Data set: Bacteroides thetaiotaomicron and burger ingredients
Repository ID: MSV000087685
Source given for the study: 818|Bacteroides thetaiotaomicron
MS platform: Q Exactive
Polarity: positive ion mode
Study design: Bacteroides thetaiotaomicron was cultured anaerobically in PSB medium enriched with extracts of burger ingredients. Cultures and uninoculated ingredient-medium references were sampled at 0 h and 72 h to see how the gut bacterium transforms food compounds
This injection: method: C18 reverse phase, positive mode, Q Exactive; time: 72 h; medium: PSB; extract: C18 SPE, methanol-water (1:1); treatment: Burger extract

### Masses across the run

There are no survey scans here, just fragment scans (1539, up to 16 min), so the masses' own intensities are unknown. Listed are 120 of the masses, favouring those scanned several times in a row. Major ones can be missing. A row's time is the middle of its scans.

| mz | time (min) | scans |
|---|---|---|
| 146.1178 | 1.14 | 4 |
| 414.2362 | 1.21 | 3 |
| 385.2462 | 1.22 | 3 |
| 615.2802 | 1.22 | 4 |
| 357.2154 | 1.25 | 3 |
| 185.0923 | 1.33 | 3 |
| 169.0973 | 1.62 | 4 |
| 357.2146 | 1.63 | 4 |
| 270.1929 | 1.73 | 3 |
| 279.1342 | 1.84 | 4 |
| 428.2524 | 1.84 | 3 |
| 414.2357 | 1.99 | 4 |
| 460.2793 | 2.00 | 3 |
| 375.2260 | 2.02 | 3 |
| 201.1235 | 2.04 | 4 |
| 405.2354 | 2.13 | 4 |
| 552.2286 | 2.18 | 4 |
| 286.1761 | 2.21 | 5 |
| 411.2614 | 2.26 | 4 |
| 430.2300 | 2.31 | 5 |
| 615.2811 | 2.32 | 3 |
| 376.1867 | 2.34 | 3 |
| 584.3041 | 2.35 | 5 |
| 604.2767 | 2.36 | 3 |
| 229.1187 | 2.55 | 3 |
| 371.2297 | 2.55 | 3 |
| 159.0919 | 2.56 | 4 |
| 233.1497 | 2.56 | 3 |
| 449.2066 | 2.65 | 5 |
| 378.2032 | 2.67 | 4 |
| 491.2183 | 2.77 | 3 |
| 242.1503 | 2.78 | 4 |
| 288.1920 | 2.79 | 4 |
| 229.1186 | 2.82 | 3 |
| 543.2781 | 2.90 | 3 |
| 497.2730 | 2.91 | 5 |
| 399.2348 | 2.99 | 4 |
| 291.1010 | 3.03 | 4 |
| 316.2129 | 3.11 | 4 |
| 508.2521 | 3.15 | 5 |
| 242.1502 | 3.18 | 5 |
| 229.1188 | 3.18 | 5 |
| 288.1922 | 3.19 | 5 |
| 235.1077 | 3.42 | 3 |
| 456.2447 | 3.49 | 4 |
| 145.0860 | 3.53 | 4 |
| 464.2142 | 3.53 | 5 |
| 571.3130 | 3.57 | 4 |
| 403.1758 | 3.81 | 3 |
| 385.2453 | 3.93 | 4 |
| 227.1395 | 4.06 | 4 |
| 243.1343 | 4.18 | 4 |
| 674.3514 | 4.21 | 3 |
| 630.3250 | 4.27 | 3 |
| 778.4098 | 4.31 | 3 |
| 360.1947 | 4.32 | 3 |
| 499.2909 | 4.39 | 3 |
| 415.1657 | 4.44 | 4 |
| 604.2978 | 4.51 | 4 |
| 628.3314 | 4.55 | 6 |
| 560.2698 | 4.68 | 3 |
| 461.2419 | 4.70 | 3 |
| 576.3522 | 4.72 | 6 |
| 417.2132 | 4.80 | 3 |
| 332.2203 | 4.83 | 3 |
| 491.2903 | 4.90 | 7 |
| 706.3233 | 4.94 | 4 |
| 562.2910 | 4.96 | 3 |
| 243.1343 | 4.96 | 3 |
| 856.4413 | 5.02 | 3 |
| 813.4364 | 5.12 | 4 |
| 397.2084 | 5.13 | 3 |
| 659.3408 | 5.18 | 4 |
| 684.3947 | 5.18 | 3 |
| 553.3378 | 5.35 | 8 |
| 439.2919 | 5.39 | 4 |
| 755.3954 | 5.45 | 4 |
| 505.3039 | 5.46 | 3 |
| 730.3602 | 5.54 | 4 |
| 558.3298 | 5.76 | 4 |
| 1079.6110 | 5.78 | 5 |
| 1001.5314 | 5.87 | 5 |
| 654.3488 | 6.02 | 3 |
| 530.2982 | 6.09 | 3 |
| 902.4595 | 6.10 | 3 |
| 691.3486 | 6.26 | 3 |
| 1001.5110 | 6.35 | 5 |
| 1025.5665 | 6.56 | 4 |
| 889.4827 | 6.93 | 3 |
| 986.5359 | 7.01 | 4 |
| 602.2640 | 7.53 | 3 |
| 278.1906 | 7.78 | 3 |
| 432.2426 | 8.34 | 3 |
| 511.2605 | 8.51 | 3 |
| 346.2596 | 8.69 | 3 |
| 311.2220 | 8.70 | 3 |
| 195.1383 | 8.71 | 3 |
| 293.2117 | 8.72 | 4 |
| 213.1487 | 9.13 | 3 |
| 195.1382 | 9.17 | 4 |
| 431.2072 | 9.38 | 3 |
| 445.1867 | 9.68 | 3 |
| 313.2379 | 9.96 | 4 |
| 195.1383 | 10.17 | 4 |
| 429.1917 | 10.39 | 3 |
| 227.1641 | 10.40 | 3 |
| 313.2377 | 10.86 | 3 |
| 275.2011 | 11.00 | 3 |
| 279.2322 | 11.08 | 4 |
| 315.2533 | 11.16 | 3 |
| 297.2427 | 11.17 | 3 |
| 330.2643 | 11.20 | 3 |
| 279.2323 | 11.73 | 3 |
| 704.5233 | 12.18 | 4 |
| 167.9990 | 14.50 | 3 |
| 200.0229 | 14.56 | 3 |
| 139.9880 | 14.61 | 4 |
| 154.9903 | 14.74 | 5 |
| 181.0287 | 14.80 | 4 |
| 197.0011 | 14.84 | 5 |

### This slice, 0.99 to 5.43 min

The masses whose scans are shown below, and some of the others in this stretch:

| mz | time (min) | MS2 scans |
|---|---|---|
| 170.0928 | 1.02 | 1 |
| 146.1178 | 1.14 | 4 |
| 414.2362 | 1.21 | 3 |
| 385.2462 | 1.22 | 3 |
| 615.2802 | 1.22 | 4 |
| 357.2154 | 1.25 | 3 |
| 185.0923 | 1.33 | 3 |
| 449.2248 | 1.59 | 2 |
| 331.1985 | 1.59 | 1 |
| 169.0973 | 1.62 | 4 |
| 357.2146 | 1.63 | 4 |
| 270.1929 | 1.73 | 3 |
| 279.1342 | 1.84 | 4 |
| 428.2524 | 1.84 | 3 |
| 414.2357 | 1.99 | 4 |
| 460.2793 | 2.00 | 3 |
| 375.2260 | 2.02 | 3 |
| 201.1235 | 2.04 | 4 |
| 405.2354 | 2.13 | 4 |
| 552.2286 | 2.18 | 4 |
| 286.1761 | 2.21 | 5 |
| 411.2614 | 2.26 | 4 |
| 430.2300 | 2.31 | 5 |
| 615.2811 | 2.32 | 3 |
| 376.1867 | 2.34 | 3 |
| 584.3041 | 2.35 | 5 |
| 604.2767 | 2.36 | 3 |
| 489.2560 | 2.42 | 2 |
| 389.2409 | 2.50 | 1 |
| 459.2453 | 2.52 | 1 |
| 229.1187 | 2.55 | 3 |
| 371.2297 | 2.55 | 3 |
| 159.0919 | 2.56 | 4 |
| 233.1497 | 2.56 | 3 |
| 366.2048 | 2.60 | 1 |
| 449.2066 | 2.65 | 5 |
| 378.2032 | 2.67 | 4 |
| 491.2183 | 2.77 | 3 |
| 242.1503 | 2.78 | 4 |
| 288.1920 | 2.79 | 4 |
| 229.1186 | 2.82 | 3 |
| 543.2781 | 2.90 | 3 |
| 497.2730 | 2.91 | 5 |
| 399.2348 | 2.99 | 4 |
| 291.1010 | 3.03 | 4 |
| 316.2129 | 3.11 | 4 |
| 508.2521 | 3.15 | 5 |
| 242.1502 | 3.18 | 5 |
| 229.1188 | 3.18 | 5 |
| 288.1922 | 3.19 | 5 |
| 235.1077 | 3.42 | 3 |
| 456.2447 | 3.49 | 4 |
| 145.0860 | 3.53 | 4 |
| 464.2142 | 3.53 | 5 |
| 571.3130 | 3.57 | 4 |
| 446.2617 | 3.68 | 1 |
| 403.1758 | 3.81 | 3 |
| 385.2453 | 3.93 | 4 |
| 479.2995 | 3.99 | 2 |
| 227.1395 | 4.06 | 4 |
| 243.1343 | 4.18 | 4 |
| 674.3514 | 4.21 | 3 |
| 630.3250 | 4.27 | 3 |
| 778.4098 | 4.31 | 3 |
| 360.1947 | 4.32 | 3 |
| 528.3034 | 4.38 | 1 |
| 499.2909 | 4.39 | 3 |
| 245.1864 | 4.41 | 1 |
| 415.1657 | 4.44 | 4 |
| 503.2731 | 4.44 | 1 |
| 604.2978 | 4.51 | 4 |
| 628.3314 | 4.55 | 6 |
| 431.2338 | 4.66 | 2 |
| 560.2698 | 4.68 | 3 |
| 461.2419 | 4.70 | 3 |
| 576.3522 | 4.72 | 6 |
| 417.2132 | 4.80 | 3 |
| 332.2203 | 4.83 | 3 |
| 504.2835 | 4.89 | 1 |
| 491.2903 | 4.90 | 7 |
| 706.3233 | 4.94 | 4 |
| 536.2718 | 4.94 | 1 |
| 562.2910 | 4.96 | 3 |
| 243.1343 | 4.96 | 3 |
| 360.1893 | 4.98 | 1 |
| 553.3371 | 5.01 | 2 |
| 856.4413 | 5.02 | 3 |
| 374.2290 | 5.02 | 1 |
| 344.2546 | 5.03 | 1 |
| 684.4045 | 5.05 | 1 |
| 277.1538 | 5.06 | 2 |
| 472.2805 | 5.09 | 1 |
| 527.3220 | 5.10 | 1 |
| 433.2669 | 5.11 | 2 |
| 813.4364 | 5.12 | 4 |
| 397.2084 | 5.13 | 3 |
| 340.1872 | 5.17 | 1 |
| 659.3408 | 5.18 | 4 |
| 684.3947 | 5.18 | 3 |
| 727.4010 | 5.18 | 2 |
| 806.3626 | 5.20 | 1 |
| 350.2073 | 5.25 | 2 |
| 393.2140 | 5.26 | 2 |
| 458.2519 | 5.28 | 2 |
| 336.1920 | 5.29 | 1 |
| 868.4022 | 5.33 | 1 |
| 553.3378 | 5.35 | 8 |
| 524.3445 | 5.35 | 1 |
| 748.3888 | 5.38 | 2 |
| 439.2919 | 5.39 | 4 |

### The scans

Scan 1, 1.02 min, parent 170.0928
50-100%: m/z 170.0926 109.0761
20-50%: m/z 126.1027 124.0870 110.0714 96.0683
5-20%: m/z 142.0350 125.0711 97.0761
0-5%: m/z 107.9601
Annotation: Level 3: C7H11N3O2 | [M+H]+ | 3-methylhistidine or isomer | Cn1cncc1CC(N)C(=O)O Could also be 1-Methyl-L-histidine (Cn1cnc(CC(N)C(=O)O)c1). Class: Carboxylic acids and derivatives.
Peak formulas, by exact mass: m/z 170.0926 C7H12N3O2+ (precursor) | m/z 126.1027 C6H12N3+ (CO2 lost) | m/z 125.0711 C6H9N2O+ (CH3NO lost) | m/z 124.0870 C6H10N3+ (CH2O2 lost) | m/z 109.0761 C6H9N2+ (CH3NO2 lost) | m/z 97.0761 C5H9N2+ (C2H3NO2 lost)

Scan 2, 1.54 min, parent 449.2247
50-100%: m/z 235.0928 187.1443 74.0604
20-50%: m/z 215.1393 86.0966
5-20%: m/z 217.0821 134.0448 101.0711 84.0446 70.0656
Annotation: C18H33N4O9+; most likely C18H32N4O9 as [M+H]+. No structure assigned. Class: Polypeptides.
Peak formulas, by exact mass: m/z 235.0928 C8H15N2O6+ | m/z 217.0821 C8H13N2O5+ | m/z 215.1393 C10H19N2O3+ | m/z 187.1443 C9H19N2O2+ | m/z 134.0448 C4H8NO4+ | m/z 101.0711 C4H9N2O+ | m/z 86.0966 C5H12N+ | m/z 84.0446 C4H6NO+ | m/z 74.0604 C3H8NO+ | m/z 70.0656 C4H8N+
Possible structures for C18H32N4O9 [M+H]+ (probability): 0.11 CC(C)CC(NC(=O)C(N)C(C)O)C(=O)NC(C(=O)NC(CC(=O)O)C(=O)O)C(C)O (in silico) | 0.07 CCC(C)C(NC(=O)C(N)C(C)O)C(=O)NC(C(=O)NC(CC(=O)O)C(=O)O)C(C)O (in silico) | 0.82 something else

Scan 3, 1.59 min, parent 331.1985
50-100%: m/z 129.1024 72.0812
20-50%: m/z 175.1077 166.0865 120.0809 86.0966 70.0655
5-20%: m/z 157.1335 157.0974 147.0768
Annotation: C14H27N4O5+; most likely C14H26N4O5 as [M+H]+. No structure assigned.
Peak formulas, by exact mass: m/z 175.1077 C7H15N2O3+ | m/z 166.0865 C9H12NO2+ | m/z 157.1335 C8H17N2O+ | m/z 157.0974 C7H13N2O2+ | m/z 147.0768 C5H11N2O3+ | m/z 129.1024 C6H13N2O+ | m/z 120.0809 C8H10N+ | m/z 86.0966 C5H12N+ | m/z 72.0812 C4H10N+ | m/z 70.0655 C4H8N+

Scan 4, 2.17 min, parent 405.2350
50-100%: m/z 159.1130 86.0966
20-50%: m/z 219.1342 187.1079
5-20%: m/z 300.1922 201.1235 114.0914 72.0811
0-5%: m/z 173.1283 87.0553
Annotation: C17H33N4O7+; most likely C17H32N4O7 as [M+H]+. No structure assigned. Class: Polypeptides.
Peak formulas, by exact mass: m/z 300.1922 C14H26N3O4+ | m/z 219.1342 C9H19N2O4+ | m/z 201.1235 C9H17N2O3+ | m/z 187.1079 C8H15N2O3+ | m/z 173.1283 C8H17N2O2+ | m/z 159.1130 C7H15N2O2+ | m/z 114.0914 C6H12NO+ | m/z 87.0553 C3H7N2O+ | m/z 86.0966 C5H12N+ | m/z 72.0811 C4H10N+
Possible structures for C17H32N4O7 [M+H]+ (probability): 0.44 CC(C)CC(NC(=O)C(NC(=O)C(N)CO)C(C)C)C(=O)NC(CO)C(=O)O | 0.04 CCC(C)C(NC(=O)C(NC(=O)C(N)CO)C(C)C)C(=O)NC(CO)C(=O)O (in silico) | 0.52 something else

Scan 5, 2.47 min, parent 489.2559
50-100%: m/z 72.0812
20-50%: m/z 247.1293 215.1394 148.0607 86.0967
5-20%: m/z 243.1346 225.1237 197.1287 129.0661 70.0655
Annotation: C21H37N4O9+; most likely C21H36N4O9 as [M+H]+. No structure assigned. Class: Polypeptides.
Peak formulas, by exact mass: m/z 247.1293 C10H19N2O5+ | m/z 243.1346 C11H19N2O4+ | m/z 225.1237 C11H17N2O3+ | m/z 215.1394 C10H19N2O3+ | m/z 197.1287 C10H17N2O2+ | m/z 148.0607 C5H10NO4+ | m/z 129.0661 C5H9N2O2+ | m/z 86.0967 C5H12N+ | m/z 72.0812 C4H10N+ | m/z 70.0655 C4H8N+
Possible structures for C21H36N4O9 [M+H]+ (probability): 0.06 CC(C)CC(NC(=O)C(N)CCC(=O)O)C(=O)NC(C(=O)NC(CCC(=O)O)C(=O)O)C(C)C (in silico) | 0.04 CCC(C)C(NC(=O)C(N)CCC(=O)O)C(=O)NC(C(=O)NC(CCC(=O)O)C(=O)O)C(C)C (in silico) | 0.90 something else

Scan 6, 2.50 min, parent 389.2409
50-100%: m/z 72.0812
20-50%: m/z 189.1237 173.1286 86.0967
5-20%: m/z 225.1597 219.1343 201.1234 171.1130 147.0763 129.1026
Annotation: Tentative composition C17H33N4O6+. Another ion of the same compound would help confirm this.
Peak formulas, by exact mass: m/z 225.1597 C12H21N2O2+ | m/z 219.1343 C9H19N2O4+ | m/z 201.1234 C9H17N2O3+ | m/z 189.1237 C8H17N2O3+ | m/z 173.1286 C8H17N2O2+ | m/z 171.1130 C8H15N2O2+ | m/z 147.0763 C5H11N2O3+ | m/z 129.1026 C6H13N2O+ | m/z 86.0967 C5H12N+ | m/z 72.0812 C4H10N+

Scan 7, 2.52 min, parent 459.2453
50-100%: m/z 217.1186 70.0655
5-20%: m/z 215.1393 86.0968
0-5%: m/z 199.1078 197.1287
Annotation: The ion is C20H35N4O8+. Class: Polypeptides.
Peak formulas, by exact mass: m/z 217.1186 C9H17N2O4+ | m/z 215.1393 C10H19N2O3+ | m/z 199.1078 C9H15N2O3+ | m/z 197.1287 C10H17N2O2+ | m/z 86.0968 C5H12N+ | m/z 70.0655 C4H8N+

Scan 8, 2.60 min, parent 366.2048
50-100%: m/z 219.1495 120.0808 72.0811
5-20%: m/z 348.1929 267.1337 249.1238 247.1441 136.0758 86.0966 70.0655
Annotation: Tentatively Val-Phe-Thr, CC(C)C(N)C(=O)NC(Cc1ccccc1)C(=O)NC(C(=O)O)C(C)O or a related isomer (C18H27N3O5, [M+H]+). Class: Polypeptides.
Peak formulas, by exact mass: m/z 348.1929 C18H26N3O4+ (H2O lost) | m/z 267.1337 C13H19N2O4+ (C5H9NO lost) | m/z 249.1238 C13H17N2O3+ | m/z 247.1441 C14H19N2O2+ | m/z 219.1495 C13H19N2O+ | m/z 136.0758 C8H10NO+ | m/z 120.0808 C8H10N+ | m/z 86.0966 C5H12N+ | m/z 72.0811 C4H10N+ | m/z 70.0655 C4H8N+

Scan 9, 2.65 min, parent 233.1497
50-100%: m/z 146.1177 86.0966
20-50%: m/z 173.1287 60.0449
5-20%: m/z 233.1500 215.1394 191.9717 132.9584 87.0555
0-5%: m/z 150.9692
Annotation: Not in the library, but it fragments like Serylleucine (CC(C)CC(NC(=O)C(N)CO)C(=O)O) offset by +14.0157 = +CH2. Likely C10H20N2O4, observed as [M+H]+. Likely change: one more CH2 (methylated form or homolog). Treat the relationship as a lead only.
Peak formulas, by exact mass: m/z 233.1500 C10H21N2O4+ (precursor) | m/z 215.1394 C10H19N2O3+ (H2O lost) | m/z 173.1287 C8H17N2O2+ (C2H4O2 lost) | m/z 146.1177 C7H16NO2+ (C3H5NO2 lost) | m/z 87.0555 C3H7N2O+ | m/z 86.0966 C5H12N+ | m/z 60.0449 C2H6NO+

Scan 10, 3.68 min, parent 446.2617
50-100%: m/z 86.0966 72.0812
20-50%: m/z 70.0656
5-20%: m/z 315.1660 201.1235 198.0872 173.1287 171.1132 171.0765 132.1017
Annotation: C19H36N5O7+; most likely C19H35N5O7 as [M+H]+. No structure assigned. Class: Polypeptides.
Peak formulas, by exact mass: m/z 315.1660 C13H23N4O5+ | m/z 201.1235 C9H17N2O3+ | m/z 198.0872 C8H12N3O3+ | m/z 173.1287 C8H17N2O2+ | m/z 171.1132 C8H15N2O2+ | m/z 171.0765 C7H11N2O3+ | m/z 132.1017 C6H14NO2+ | m/z 86.0966 C5H12N+ | m/z 72.0812 C4H10N+ | m/z 70.0656 C4H8N+

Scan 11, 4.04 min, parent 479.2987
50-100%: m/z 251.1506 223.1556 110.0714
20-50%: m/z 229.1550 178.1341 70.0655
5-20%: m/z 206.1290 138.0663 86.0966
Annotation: The ion is C23H39N6O5+. Class: Polypeptides.
Peak formulas, by exact mass: m/z 251.1506 C12H19N4O2+ | m/z 229.1550 C11H21N2O3+ | m/z 223.1556 C11H19N4O+ | m/z 206.1290 C11H16N3O+ | m/z 178.1341 C10H16N3+ | m/z 138.0663 C6H8N3O+ | m/z 110.0714 C5H8N3+ | m/z 86.0966 C5H12N+ | m/z 70.0655 C4H8N+

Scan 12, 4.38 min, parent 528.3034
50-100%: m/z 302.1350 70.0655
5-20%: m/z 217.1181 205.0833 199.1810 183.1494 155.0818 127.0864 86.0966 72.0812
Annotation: C24H42N5O8+; most likely C24H41N5O8 as [M+H]+. No structure assigned. Class: Polypeptides.
Peak formulas, by exact mass: m/z 302.1350 C12H20N3O6+ | m/z 217.1181 C9H17N2O4+ | m/z 199.1810 C11H23N2O+ | m/z 183.1494 C10H19N2O+ | m/z 155.0818 C7H11N2O2+ | m/z 127.0864 C6H11N2O+ | m/z 86.0966 C5H12N+ | m/z 72.0812 C4H10N+ | m/z 70.0655 C4H8N+

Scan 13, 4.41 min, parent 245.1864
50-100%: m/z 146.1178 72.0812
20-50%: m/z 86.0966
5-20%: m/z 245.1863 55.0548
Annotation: C12H25N2O3+; most likely C12H24N2O3 as [M+H]+. No structure assigned. Class: Carboxylic acids and derivatives.
Peak formulas, by exact mass: m/z 245.1863 C12H25N2O3+ (precursor) | m/z 146.1178 C7H16NO2+ (C5H9NO lost) | m/z 86.0966 C5H12N+ | m/z 72.0812 C4H10N+ | m/z 55.0548 C4H7+

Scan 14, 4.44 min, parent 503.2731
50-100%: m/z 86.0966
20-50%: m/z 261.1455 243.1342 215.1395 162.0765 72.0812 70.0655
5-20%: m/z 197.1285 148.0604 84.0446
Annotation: C22H39N4O9+; most likely C22H38N4O9 as [M+H]+. No structure assigned. Class: Polypeptides.
Peak formulas, by exact mass: m/z 261.1455 C11H21N2O5+ | m/z 243.1342 C11H19N2O4+ | m/z 215.1395 C10H19N2O3+ | m/z 197.1285 C10H17N2O2+ | m/z 162.0765 C6H12NO4+ | m/z 148.0604 C5H10NO4+ | m/z 86.0966 C5H12N+ | m/z 84.0446 C4H6NO+ | m/z 72.0812 C4H10N+ | m/z 70.0655 C4H8N+

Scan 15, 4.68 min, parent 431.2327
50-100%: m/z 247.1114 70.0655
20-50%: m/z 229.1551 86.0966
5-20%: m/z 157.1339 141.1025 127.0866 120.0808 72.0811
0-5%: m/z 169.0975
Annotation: C19H35N4O5S+; most likely C19H34N4O5S as [M+H]+. No structure assigned.
Peak formulas, by exact mass: m/z 247.1114 C10H19N2O3S+ | m/z 229.1551 C11H21N2O3+ | m/z 169.0975 C8H13N2O2+ | m/z 157.1339 C8H17N2O+ | m/z 141.1025 C7H13N2O+ | m/z 127.0866 C6H11N2O+ | m/z 120.0808 C8H10N+ | m/z 86.0966 C5H12N+ | m/z 72.0811 C4H10N+ | m/z 70.0655 C4H8N+

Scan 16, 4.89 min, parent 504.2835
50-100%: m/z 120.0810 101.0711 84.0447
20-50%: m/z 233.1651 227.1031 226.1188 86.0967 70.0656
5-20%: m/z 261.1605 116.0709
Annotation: C25H38N5O6+; most likely C25H37N5O6 as [M+H]+. No structure assigned. Class: Carboxylic acids and derivatives.
Peak formulas, by exact mass: m/z 261.1605 C15H21N2O2+ | m/z 233.1651 C14H21N2O+ | m/z 227.1031 C10H15N2O4+ | m/z 226.1188 C10H16N3O3+ | m/z 120.0810 C8H10N+ | m/z 116.0709 C5H10NO2+ | m/z 101.0711 C4H9N2O+ | m/z 86.0967 C5H12N+ | m/z 84.0447 C4H6NO+ | m/z 70.0656 C4H8N+
Possible structures for C25H37N5O6 [M+H]+ (probability): 0.19 CC(C)CC(NC(=O)C(N)Cc1ccccc1)C(=O)NC(CCC(N)=O)C(=O)N1CCCC1C(=O)O (in silico) | 0.81 something else

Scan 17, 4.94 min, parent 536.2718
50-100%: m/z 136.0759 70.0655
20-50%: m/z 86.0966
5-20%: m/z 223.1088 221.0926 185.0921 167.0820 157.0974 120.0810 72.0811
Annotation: C25H38N5O8+; most likely C25H37N5O8 as [M+H]+. No structure assigned. Class: Polypeptides.
Peak formulas, by exact mass: m/z 223.1088 C11H15N2O3+ | m/z 221.0926 C11H13N2O3+ | m/z 185.0921 C8H13N2O3+ | m/z 167.0820 C8H11N2O2+ | m/z 157.0974 C7H13N2O2+ | m/z 136.0759 C8H10NO+ | m/z 120.0810 C8H10N+ | m/z 86.0966 C5H12N+ | m/z 72.0811 C4H10N+ | m/z 70.0655 C4H8N+

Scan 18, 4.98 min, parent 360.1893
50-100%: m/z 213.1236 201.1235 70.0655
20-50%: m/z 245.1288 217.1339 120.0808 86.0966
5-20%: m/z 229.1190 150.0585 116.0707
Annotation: By mass alone: 120.0808 C8H10N+, 116.0707 C5H10NO2+, 86.0966 C5H12N+, 70.0655 C4H8N+. Often a marker: 120.0808 (phenylalanine immonium), 86.0966 (leucine or isoleucine immonium), 70.0655 (proline immonium); isomers are possible. Formula: undetermined. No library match.

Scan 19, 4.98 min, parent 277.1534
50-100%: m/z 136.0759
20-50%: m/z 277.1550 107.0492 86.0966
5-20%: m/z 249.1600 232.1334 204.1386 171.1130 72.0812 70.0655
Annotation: C15H21N2O3+; most likely C15H20N2O3 as [M+H]+. No structure assigned.
Peak formulas, by exact mass: m/z 277.1550 C15H21N2O3+ (precursor) | m/z 249.1600 C14H21N2O2+ (CO lost) | m/z 232.1334 C14H18NO2+ (CH3NO lost) | m/z 204.1386 C13H18NO+ (C2H3NO2 lost) | m/z 171.1130 C8H15N2O2+ | m/z 136.0759 C8H10NO+ | m/z 107.0492 C7H7O+ | m/z 86.0966 C5H12N+ | m/z 72.0812 C4H10N+ | m/z 70.0655 C4H8N+

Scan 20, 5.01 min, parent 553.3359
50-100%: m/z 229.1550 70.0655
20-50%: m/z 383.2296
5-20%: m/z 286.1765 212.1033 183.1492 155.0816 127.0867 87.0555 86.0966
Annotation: C26H45N6O7+; most likely C26H44N6O7 as [M+H]+. No structure assigned.
Peak formulas, by exact mass: m/z 383.2296 C18H31N4O5+ | m/z 286.1765 C13H24N3O4+ | m/z 229.1550 C11H21N2O3+ | m/z 212.1033 C9H14N3O3+ | m/z 183.1492 C10H19N2O+ | m/z 155.0816 C7H11N2O2+ | m/z 127.0867 C6H11N2O+ | m/z 87.0555 C3H7N2O+ | m/z 86.0966 C5H12N+ | m/z 70.0655 C4H8N+

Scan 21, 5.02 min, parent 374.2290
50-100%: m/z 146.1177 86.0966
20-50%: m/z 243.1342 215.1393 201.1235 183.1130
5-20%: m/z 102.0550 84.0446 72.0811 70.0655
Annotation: C17H32N3O6+; most likely C17H31N3O6 as [M+H]+. No structure assigned. Class: Polypeptides.
Peak formulas, by exact mass: m/z 243.1342 C11H19N2O4+ | m/z 215.1393 C10H19N2O3+ | m/z 201.1235 C9H17N2O3+ | m/z 183.1130 C9H15N2O2+ | m/z 146.1177 C7H16NO2+ | m/z 102.0550 C4H8NO2+ | m/z 86.0966 C5H12N+ | m/z 84.0446 C4H6NO+ | m/z 72.0811 C4H10N+ | m/z 70.0655 C4H8N+

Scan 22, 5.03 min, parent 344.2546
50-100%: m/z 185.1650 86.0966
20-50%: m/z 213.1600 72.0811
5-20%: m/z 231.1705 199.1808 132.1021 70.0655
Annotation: C17H34N3O4+; most likely C17H33N3O4 as [M+H]+. No structure assigned. Class: Polypeptides.
Peak formulas, by exact mass: m/z 231.1705 C11H23N2O3+ | m/z 213.1600 C11H21N2O2+ | m/z 199.1808 C11H23N2O+ | m/z 185.1650 C10H21N2O+ | m/z 132.1021 C6H14NO2+ | m/z 86.0966 C5H12N+ | m/z 72.0811 C4H10N+ | m/z 70.0655 C4H8N+
Possible structures for C17H33N3O4 [M+H]+ (probability): 0.06 Val-Ile-Ile, CCC(C)C(NC(=O)C(NC(=O)C(N)C(C)C)C(C)CC)C(=O)O | 0.04 Val-Ile-Leu, CCC(C)C(NC(=O)C(N)C(C)C)C(=O)NC(CC(C)C)C(=O)O | 0.03 Val-Leu-Ile, CCC(C)C(NC(=O)C(CC(C)C)NC(=O)C(N)C(C)C)C(=O)O | 0.87 something else

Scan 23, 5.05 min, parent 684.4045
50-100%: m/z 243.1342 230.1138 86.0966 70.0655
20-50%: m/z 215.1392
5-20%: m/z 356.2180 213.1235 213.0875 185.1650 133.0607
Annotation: By mass alone: 86.0966 C5H12N+, 70.0655 C4H8N+. Often a marker: 86.0966 (leucine or isoleucine immonium), 70.0655 (proline immonium); isomers are possible. Formula: undetermined. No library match.

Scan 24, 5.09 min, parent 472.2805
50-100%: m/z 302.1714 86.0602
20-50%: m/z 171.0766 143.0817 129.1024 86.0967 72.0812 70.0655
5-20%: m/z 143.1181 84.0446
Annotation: By mass alone: 171.0766 C7H11N2O3+, 143.1181 C7H15N2O+, 143.0817 C6H11N2O2+, 129.1024 C6H13N2O+, 86.0967 C5H12N+, 86.0602 C4H8NO+, 84.0446 C4H6NO+, 72.0812 C4H10N+, 70.0655 C4H8N+. Often a marker: 86.0967 (leucine or isoleucine immonium), 84.0446 (glutamate or glutamine fragment), 70.0655 (proline immonium); isomers are possible. Candidate ion formulas, none certain: C26H38N3O5+ 0.12. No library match.

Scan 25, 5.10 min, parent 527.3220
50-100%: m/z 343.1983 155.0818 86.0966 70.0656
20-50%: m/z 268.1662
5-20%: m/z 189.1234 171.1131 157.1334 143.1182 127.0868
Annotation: C24H43N6O7+; most likely C24H42N6O7 as [M+H]+. No structure assigned. Class: Polypeptides.
Peak formulas, by exact mass: m/z 343.1983 C15H27N4O5+ | m/z 268.1662 C13H22N3O3+ | m/z 189.1234 C8H17N2O3+ | m/z 171.1131 C8H15N2O2+ | m/z 157.1334 C8H17N2O+ | m/z 155.0818 C7H11N2O2+ | m/z 143.1182 C7H15N2O+ | m/z 127.0868 C6H11N2O+ | m/z 86.0966 C5H12N+ | m/z 70.0656 C4H8N+

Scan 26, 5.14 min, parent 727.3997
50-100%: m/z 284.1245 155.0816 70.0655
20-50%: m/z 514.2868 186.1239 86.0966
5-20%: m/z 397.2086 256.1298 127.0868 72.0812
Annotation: Tentative composition C32H55N8O11+.
Peak formulas, by exact mass: m/z 514.2868 C23H40N5O8+ | m/z 284.1245 C12H18N3O5+ | m/z 256.1298 C11H18N3O4+ | m/z 186.1239 C8H16N3O2+ | m/z 155.0816 C7H11N2O2+ | m/z 127.0868 C6H11N2O+ | m/z 86.0966 C5H12N+ | m/z 72.0812 C4H10N+ | m/z 70.0655 C4H8N+

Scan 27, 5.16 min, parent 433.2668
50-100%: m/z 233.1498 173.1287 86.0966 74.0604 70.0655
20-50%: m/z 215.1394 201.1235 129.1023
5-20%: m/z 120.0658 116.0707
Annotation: C19H37N4O7+; most likely C19H36N4O7 as [M+H]+. No structure assigned.
Peak formulas, by exact mass: m/z 233.1498 C10H21N2O4+ | m/z 215.1394 C10H19N2O3+ | m/z 201.1235 C9H17N2O3+ | m/z 173.1287 C8H17N2O2+ | m/z 129.1023 C6H13N2O+ | m/z 120.0658 C4H10NO3+ | m/z 116.0707 C5H10NO2+ | m/z 86.0966 C5H12N+ | m/z 74.0604 C3H8NO+ | m/z 70.0655 C4H8N+

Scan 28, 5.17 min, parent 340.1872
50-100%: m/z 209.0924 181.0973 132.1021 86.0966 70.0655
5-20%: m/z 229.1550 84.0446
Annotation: Tentatively CCC(C)C(NC(=O)C1CCC(=O)N1)C(=O)N1CCCC1C(=O)O or a related isomer (C16H25N3O5, [M+H]+).
Peak formulas, by exact mass: m/z 229.1550 C11H21N2O3+ | m/z 209.0924 C10H13N2O3+ | m/z 181.0973 C9H13N2O2+ | m/z 132.1021 C6H14NO2+ | m/z 86.0966 C5H12N+ | m/z 84.0446 C4H6NO+ | m/z 70.0655 C4H8N+
Possible structures for C16H25N3O5 [M+H]+ (probability): 0.06 CCC(C)C(NC(=O)C1CCC(=O)N1)C(=O)N1CCCC1C(=O)O | 0.03 CC(C)CC(NC(=O)C1CCCN1C(=O)C1CCC(=O)N1)C(=O)O (in silico) | 0.03 CCC(C)C(NC(=O)C1CCCN1C(=O)C1CCC(=O)N1)C(=O)O (in silico) | 0.88 something else

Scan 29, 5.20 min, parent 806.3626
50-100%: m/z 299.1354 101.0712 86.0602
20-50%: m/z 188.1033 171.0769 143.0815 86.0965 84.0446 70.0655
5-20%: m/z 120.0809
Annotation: By mass alone: 171.0769 C7H11N2O3+, 143.0815 C6H11N2O2+, 120.0809 C8H10N+, 101.0712 C4H9N2O+, 86.0965 C5H12N+, 86.0602 C4H8NO+, 84.0446 C4H6NO+, 70.0655 C4H8N+. Often a marker: 120.0809 (phenylalanine immonium), 86.0965 (leucine or isoleucine immonium), 84.0446 (glutamate or glutamine fragment); isomers are possible. Formula: undetermined. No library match.

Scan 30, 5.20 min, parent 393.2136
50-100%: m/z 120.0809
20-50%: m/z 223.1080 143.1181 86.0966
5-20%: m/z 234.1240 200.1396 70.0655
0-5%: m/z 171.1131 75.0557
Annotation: C19H29N4O5+; most likely C19H28N4O5 as [M+H]+. No structure assigned. Class: Polypeptides.
Peak formulas, by exact mass: m/z 234.1240 C12H16N3O2+ | m/z 223.1080 C11H15N2O3+ | m/z 200.1396 C9H18N3O2+ | m/z 171.1131 C8H15N2O2+ | m/z 143.1181 C7H15N2O+ | m/z 120.0809 C8H10N+ | m/z 86.0966 C5H12N+ | m/z 75.0557 C2H7N2O+ | m/z 70.0655 C4H8N+

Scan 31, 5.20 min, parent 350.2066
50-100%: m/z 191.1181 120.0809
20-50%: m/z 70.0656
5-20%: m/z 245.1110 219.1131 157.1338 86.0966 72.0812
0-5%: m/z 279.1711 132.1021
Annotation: C18H28N3O4+; most likely C18H27N3O4 as [M+H]+. No structure assigned.
Peak formulas, by exact mass: m/z 279.1711 C15H23N2O3+ (C3H5NO lost) | m/z 219.1131 C12H15N2O2+ | m/z 191.1181 C11H15N2O+ | m/z 157.1338 C8H17N2O+ | m/z 132.1021 C6H14NO2+ | m/z 120.0809 C8H10N+ | m/z 86.0966 C5H12N+ | m/z 72.0812 C4H10N+ | m/z 70.0656 C4H8N+
Possible structures for C18H27N3O4 [M+H]+ (probability): 0.16 Ala-Phe-Leu, CC(C)CC(NC(=O)C(Cc1ccccc1)NC(=O)C(C)N)C(=O)O | 0.12 Ala-Phe-Ile, CCC(C)C(NC(=O)C(Cc1ccccc1)NC(=O)C(C)N)C(=O)O | 0.72 something else

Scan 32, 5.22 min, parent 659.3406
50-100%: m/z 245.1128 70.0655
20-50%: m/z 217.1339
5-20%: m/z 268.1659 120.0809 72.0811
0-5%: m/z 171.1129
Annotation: [M+H]+ of C32H46N6O9; probably CC(NC(=O)C(N)C(C)C)C(=O)N1CCCC1C(=O)NC(Cc1ccccc1)C(=O)N1CCCC1C(=O)NC(CCC(=O)O)C(=O)O or a near isomer. Class: Carboxylic acids and derivatives.
Peak formulas, by exact mass: m/z 268.1659 C13H22N3O3+ | m/z 245.1128 C10H17N2O5+ | m/z 217.1339 C13H17N2O+ | m/z 171.1129 C8H15N2O2+ | m/z 120.0809 C8H10N+ | m/z 72.0811 C4H10N+ | m/z 70.0655 C4H8N+

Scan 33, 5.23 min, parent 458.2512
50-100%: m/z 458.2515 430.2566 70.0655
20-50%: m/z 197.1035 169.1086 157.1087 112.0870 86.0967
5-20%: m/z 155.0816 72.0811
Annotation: Tentative composition C22H32N7O4+. Class: Carboxylic acids and derivatives.
Peak formulas, by exact mass: m/z 458.2515 C22H32N7O4+ (precursor) | m/z 430.2566 C21H32N7O3+ (CO lost) | m/z 197.1035 C8H13N4O2+ | m/z 169.1086 C7H13N4O+ | m/z 157.1087 C6H13N4O+ | m/z 155.0816 C7H11N2O2+ | m/z 112.0870 C5H10N3+ | m/z 86.0967 C5H12N+ | m/z 72.0811 C4H10N+ | m/z 70.0655 C4H8N+
Possible structures for C22H31N7O4 [M+H]+ (probability): 0.08 N=C(N)NCCCC1NC(=O)CNC(=O)C2CCCN2C(=O)C(Cc2ccccc2)NC1=O (in silico) | 0.04 N=C(N)NCCCC1NC(=O)C(Cc2ccccc2)NC(=O)C2CCCN2C(=O)CNC1=O (in silico) | 0.88 something else

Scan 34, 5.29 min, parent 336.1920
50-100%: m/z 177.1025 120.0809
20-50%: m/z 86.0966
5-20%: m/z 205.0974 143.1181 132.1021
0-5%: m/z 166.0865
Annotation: Tentatively Gly-Leu-Phe, CC(C)CC(NC(=O)CN)C(=O)NC(Cc1ccccc1)C(=O)O or a related isomer (C17H25N3O4, [M+H]+).
Peak formulas, by exact mass: m/z 205.0974 C11H13N2O2+ | m/z 177.1025 C10H13N2O+ | m/z 166.0865 C9H12NO2+ | m/z 143.1181 C7H15N2O+ | m/z 132.1021 C6H14NO2+ | m/z 120.0809 C8H10N+ | m/z 86.0966 C5H12N+
Possible structures for C17H25N3O4 [M+H]+ (probability): 0.29 Gly-Leu-Phe, CC(C)CC(NC(=O)CN)C(=O)NC(Cc1ccccc1)C(=O)O | 0.05 Gly-Phe-Leu, CC(C)CC(NC(=O)C(Cc1ccccc1)NC(=O)CN)C(=O)O | 0.05 Gly-Phe-Ile, CCC(C)C(NC(=O)C(Cc1ccccc1)NC(=O)CN)C(=O)O | 0.05 Gly-Ile-Phe, CCC(C)C(NC(=O)CN)C(=O)NC(Cc1ccccc1)C(=O)O | 0.56 something else

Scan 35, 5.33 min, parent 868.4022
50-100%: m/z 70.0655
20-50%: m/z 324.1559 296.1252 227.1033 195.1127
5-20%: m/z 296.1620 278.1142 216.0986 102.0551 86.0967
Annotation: C37H58N9O15+; most likely C37H57N9O15 as [M+H]+. No structure assigned. Class: Polypeptides.
Peak formulas, by exact mass: m/z 324.1559 C15H22N3O5+ | m/z 195.1127 C10H15N2O2+ | m/z 102.0551 C4H8NO2+ | m/z 86.0967 C5H12N+ | m/z 70.0655 C4H8N+

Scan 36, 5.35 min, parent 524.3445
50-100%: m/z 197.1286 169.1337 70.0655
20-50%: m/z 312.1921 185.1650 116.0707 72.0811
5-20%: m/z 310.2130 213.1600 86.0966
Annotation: Tentatively CC(C)CC(NC(=O)C(N)C(C)C)C(=O)N1CCCC1C(=O)NC(C(=O)N1CCCC1C(=O)O)C(C)C or a related isomer (C26H45N5O6, [M+H]+). Class: Polypeptides.
Peak formulas, by exact mass: m/z 312.1921 C15H26N3O4+ | m/z 310.2130 C16H28N3O3+ | m/z 213.1600 C11H21N2O2+ | m/z 197.1286 C10H17N2O2+ | m/z 185.1650 C10H21N2O+ | m/z 169.1337 C9H17N2O+ | m/z 116.0707 C5H10NO2+ | m/z 86.0966 C5H12N+ | m/z 72.0811 C4H10N+ | m/z 70.0655 C4H8N+

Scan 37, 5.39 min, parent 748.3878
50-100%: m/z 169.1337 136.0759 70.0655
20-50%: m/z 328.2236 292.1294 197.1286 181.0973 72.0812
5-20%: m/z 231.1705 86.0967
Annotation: Tentatively CC(C)CC(NC(=O)C(NC(=O)C1CCCN1C(=O)C(CCC(=O)O)NC(=O)C(CCC(N)=O)NC(=O)C(N)Cc1ccc(O)cc1)C(C)C)C(=O)O or a related isomer (C35H53N7O11, [M+H]+). Class: Carboxylic acids and derivatives.
Peak formulas, by exact mass: m/z 292.1294 C14H18N3O4+ | m/z 231.1705 C11H23N2O3+ | m/z 197.1286 C10H17N2O2+ | m/z 181.0973 C9H13N2O2+ | m/z 169.1337 C9H17N2O+ | m/z 136.0759 C8H10NO+ | m/z 86.0967 C5H12N+ | m/z 72.0812 C4H10N+ | m/z 70.0655 C4H8N+

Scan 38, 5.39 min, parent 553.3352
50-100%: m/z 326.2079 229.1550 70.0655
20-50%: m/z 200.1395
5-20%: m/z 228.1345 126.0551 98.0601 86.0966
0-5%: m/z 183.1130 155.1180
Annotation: Tentatively CCC(C)C(NC(=O)C(N)CC(N)=O)C(=O)N1CCCC1C(=O)N1CCCC1C(=O)NC(CC(C)C)C(=O)O or a related isomer (C26H44N6O7, [M+H]+). Class: Polypeptides.
Peak formulas, by exact mass: m/z 326.2079 C16H28N3O4+ | m/z 229.1550 C11H21N2O3+ | m/z 228.1345 C10H18N3O3+ | m/z 200.1395 C9H18N3O2+ | m/z 183.1130 C9H15N2O2+ | m/z 155.1180 C8H15N2O+ | m/z 126.0551 C6H8NO2+ | m/z 98.0601 C5H8NO+ | m/z 86.0966 C5H12N+ | m/z 70.0655 C4H8N+

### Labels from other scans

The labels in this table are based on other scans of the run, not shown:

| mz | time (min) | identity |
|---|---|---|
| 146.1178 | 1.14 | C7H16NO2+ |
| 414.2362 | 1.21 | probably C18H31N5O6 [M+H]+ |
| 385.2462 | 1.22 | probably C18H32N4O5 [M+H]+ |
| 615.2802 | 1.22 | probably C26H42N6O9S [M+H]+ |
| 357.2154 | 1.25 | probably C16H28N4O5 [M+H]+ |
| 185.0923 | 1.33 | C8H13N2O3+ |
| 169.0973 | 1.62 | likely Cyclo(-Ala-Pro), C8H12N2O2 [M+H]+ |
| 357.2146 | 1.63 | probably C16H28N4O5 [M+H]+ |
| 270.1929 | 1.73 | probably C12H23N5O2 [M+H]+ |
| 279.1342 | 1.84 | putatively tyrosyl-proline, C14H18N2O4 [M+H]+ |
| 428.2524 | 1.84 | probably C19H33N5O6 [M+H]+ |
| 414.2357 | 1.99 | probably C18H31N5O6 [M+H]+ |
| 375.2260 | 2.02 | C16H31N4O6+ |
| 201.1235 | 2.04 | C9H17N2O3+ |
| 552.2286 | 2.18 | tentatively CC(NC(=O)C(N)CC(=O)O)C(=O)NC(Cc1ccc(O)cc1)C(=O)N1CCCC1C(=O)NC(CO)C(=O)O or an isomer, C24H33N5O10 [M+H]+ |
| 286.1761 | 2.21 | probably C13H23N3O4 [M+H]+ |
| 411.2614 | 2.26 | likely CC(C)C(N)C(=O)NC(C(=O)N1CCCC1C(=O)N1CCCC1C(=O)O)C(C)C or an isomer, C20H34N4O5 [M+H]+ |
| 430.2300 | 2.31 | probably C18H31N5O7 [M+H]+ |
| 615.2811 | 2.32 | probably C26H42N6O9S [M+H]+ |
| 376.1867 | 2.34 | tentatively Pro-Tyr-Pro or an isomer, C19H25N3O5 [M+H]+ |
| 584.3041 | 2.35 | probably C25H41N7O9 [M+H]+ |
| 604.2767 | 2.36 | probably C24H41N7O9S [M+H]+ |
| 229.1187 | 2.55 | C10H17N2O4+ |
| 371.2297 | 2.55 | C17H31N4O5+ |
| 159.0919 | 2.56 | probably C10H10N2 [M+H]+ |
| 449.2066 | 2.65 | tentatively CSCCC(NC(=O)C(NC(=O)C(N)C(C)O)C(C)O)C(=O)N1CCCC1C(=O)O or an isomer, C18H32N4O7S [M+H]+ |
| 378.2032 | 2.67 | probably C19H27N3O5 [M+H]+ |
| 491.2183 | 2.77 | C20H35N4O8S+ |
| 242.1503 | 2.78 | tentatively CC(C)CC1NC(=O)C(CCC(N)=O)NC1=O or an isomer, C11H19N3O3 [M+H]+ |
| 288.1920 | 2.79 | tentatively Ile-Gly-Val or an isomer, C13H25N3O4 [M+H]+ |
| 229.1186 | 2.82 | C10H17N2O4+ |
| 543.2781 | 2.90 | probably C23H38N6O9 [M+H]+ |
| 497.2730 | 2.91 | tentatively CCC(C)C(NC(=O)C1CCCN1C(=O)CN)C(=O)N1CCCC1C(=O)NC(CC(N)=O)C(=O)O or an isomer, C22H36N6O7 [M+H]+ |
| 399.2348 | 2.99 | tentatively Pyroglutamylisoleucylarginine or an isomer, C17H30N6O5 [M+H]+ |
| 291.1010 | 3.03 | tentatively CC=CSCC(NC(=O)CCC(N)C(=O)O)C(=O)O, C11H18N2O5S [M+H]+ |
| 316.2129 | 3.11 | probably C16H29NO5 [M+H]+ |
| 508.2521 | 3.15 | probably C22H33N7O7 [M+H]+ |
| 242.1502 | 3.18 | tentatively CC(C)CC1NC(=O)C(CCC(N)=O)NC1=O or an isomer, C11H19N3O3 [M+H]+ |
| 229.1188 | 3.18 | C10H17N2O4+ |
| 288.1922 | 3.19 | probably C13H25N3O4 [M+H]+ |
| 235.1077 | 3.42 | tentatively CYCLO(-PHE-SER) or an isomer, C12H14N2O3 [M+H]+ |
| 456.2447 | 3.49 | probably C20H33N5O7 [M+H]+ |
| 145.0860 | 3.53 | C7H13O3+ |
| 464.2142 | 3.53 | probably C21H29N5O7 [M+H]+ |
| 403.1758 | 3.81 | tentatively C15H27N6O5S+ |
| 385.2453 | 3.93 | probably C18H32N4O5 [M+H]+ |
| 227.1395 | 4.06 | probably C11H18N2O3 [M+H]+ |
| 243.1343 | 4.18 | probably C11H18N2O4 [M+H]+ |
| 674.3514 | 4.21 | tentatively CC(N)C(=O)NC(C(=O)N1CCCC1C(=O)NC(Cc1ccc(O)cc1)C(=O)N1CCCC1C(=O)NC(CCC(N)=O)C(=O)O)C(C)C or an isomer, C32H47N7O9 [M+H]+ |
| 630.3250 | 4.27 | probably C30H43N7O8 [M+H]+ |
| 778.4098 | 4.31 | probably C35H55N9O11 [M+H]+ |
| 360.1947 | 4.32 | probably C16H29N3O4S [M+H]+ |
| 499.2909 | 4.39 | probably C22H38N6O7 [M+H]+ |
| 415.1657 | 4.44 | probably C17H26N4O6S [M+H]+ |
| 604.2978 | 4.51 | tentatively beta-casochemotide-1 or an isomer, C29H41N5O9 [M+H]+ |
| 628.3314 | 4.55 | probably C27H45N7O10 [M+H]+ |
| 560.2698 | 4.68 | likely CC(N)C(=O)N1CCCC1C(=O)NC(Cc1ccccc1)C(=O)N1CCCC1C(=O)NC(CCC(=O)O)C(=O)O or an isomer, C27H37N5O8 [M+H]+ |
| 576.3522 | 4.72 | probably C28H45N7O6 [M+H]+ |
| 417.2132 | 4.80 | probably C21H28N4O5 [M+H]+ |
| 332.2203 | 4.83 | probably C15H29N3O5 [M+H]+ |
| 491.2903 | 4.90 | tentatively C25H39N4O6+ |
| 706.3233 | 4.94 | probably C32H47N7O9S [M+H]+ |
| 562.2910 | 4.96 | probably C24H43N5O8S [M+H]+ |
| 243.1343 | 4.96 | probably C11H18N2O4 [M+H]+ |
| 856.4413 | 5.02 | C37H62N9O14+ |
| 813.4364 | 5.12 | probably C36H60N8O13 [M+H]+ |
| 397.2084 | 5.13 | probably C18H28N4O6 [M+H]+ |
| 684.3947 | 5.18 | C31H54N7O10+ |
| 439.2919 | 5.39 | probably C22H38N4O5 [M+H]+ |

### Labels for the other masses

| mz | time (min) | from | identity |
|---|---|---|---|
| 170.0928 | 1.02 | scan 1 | tentatively 3-methylhistidine or an isomer, C7H11N3O2 [M+H]+ |
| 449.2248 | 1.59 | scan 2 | probably C18H32N4O9 [M+H]+ |
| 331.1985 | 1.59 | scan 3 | probably C14H26N4O5 [M+H]+ |
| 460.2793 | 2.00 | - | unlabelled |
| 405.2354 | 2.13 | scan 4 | probably C17H32N4O7 [M+H]+ |
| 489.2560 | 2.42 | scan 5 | probably C21H36N4O9 [M+H]+ |
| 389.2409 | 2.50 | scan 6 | tentatively C17H33N4O6+ |
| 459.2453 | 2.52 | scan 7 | C20H35N4O8+ |
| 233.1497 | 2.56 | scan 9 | probably C10H20N2O4 [M+H]+ |
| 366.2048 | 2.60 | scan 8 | tentatively Val-Phe-Thr or an isomer, C18H27N3O5 [M+H]+ |
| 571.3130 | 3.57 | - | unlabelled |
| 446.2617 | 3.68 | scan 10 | probably C19H35N5O7 [M+H]+ |
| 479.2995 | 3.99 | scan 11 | C23H39N6O5+ |
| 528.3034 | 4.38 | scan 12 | probably C24H41N5O8 [M+H]+ |
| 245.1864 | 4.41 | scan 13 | probably C12H24N2O3 [M+H]+ |
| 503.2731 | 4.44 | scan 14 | probably C22H38N4O9 [M+H]+ |
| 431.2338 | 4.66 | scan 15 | probably C19H34N4O5S [M+H]+ |
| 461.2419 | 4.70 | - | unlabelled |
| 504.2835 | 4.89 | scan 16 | probably C25H37N5O6 [M+H]+ |
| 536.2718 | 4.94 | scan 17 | probably C25H37N5O8 [M+H]+ |
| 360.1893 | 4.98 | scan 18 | unlabelled |
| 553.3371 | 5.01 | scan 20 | probably C26H44N6O7 [M+H]+ |
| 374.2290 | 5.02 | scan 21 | probably C17H31N3O6 [M+H]+ |
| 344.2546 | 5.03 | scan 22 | probably C17H33N3O4 [M+H]+ |
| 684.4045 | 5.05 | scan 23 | unlabelled |
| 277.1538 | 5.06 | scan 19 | probably C15H20N2O3 [M+H]+ |
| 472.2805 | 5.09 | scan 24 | unlabelled |
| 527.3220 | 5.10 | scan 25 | probably C24H42N6O7 [M+H]+ |
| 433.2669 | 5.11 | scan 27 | probably C19H36N4O7 [M+H]+ |
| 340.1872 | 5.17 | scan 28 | tentatively CCC(C)C(NC(=O)C1CCC(=O)N1)C(=O)N1CCCC1C(=O)O or an isomer, C16H25N3O5 [M+H]+ |
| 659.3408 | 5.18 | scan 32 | likely CC(NC(=O)C(N)C(C)C)C(=O)N1CCCC1C(=O)NC(Cc1ccccc1)C(=O)N1CCCC1C(=O)NC(CCC(=O)O)C(=O)O or an isomer, C32H46N6O9 [M+H]+ |
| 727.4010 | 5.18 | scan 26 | tentatively C32H55N8O11+ |
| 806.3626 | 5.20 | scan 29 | unlabelled |
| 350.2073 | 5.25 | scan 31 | probably C18H27N3O4 [M+H]+ |
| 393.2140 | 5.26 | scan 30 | probably C19H28N4O5 [M+H]+ |
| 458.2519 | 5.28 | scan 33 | tentatively C22H32N7O4+ |
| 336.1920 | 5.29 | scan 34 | tentatively Gly-Leu-Phe or an isomer, C17H25N3O4 [M+H]+ |
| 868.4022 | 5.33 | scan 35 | probably C37H57N9O15 [M+H]+ |
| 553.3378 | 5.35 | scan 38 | tentatively CCC(C)C(NC(=O)C(N)CC(N)=O)C(=O)N1CCCC1C(=O)N1CCCC1C(=O)NC(CC(C)C)C(=O)O or an isomer, C26H44N6O7 [M+H]+ |
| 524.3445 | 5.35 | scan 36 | tentatively CC(C)CC(NC(=O)C(N)C(C)C)C(=O)N1CCCC1C(=O)NC(C(=O)N1CCCC1C(=O)O)C(C)C or an isomer, C26H45N5O6 [M+H]+ |
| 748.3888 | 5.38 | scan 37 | tentatively CC(C)CC(NC(=O)C(NC(=O)C1CCCN1C(=O)C(CCC(=O)O)NC(=O)C(CCC(N)=O)NC(=O)C(N)Cc1ccc(O)cc1)C(C)C)C(=O)O or an isomer, C35H53N7O11 [M+H]+ |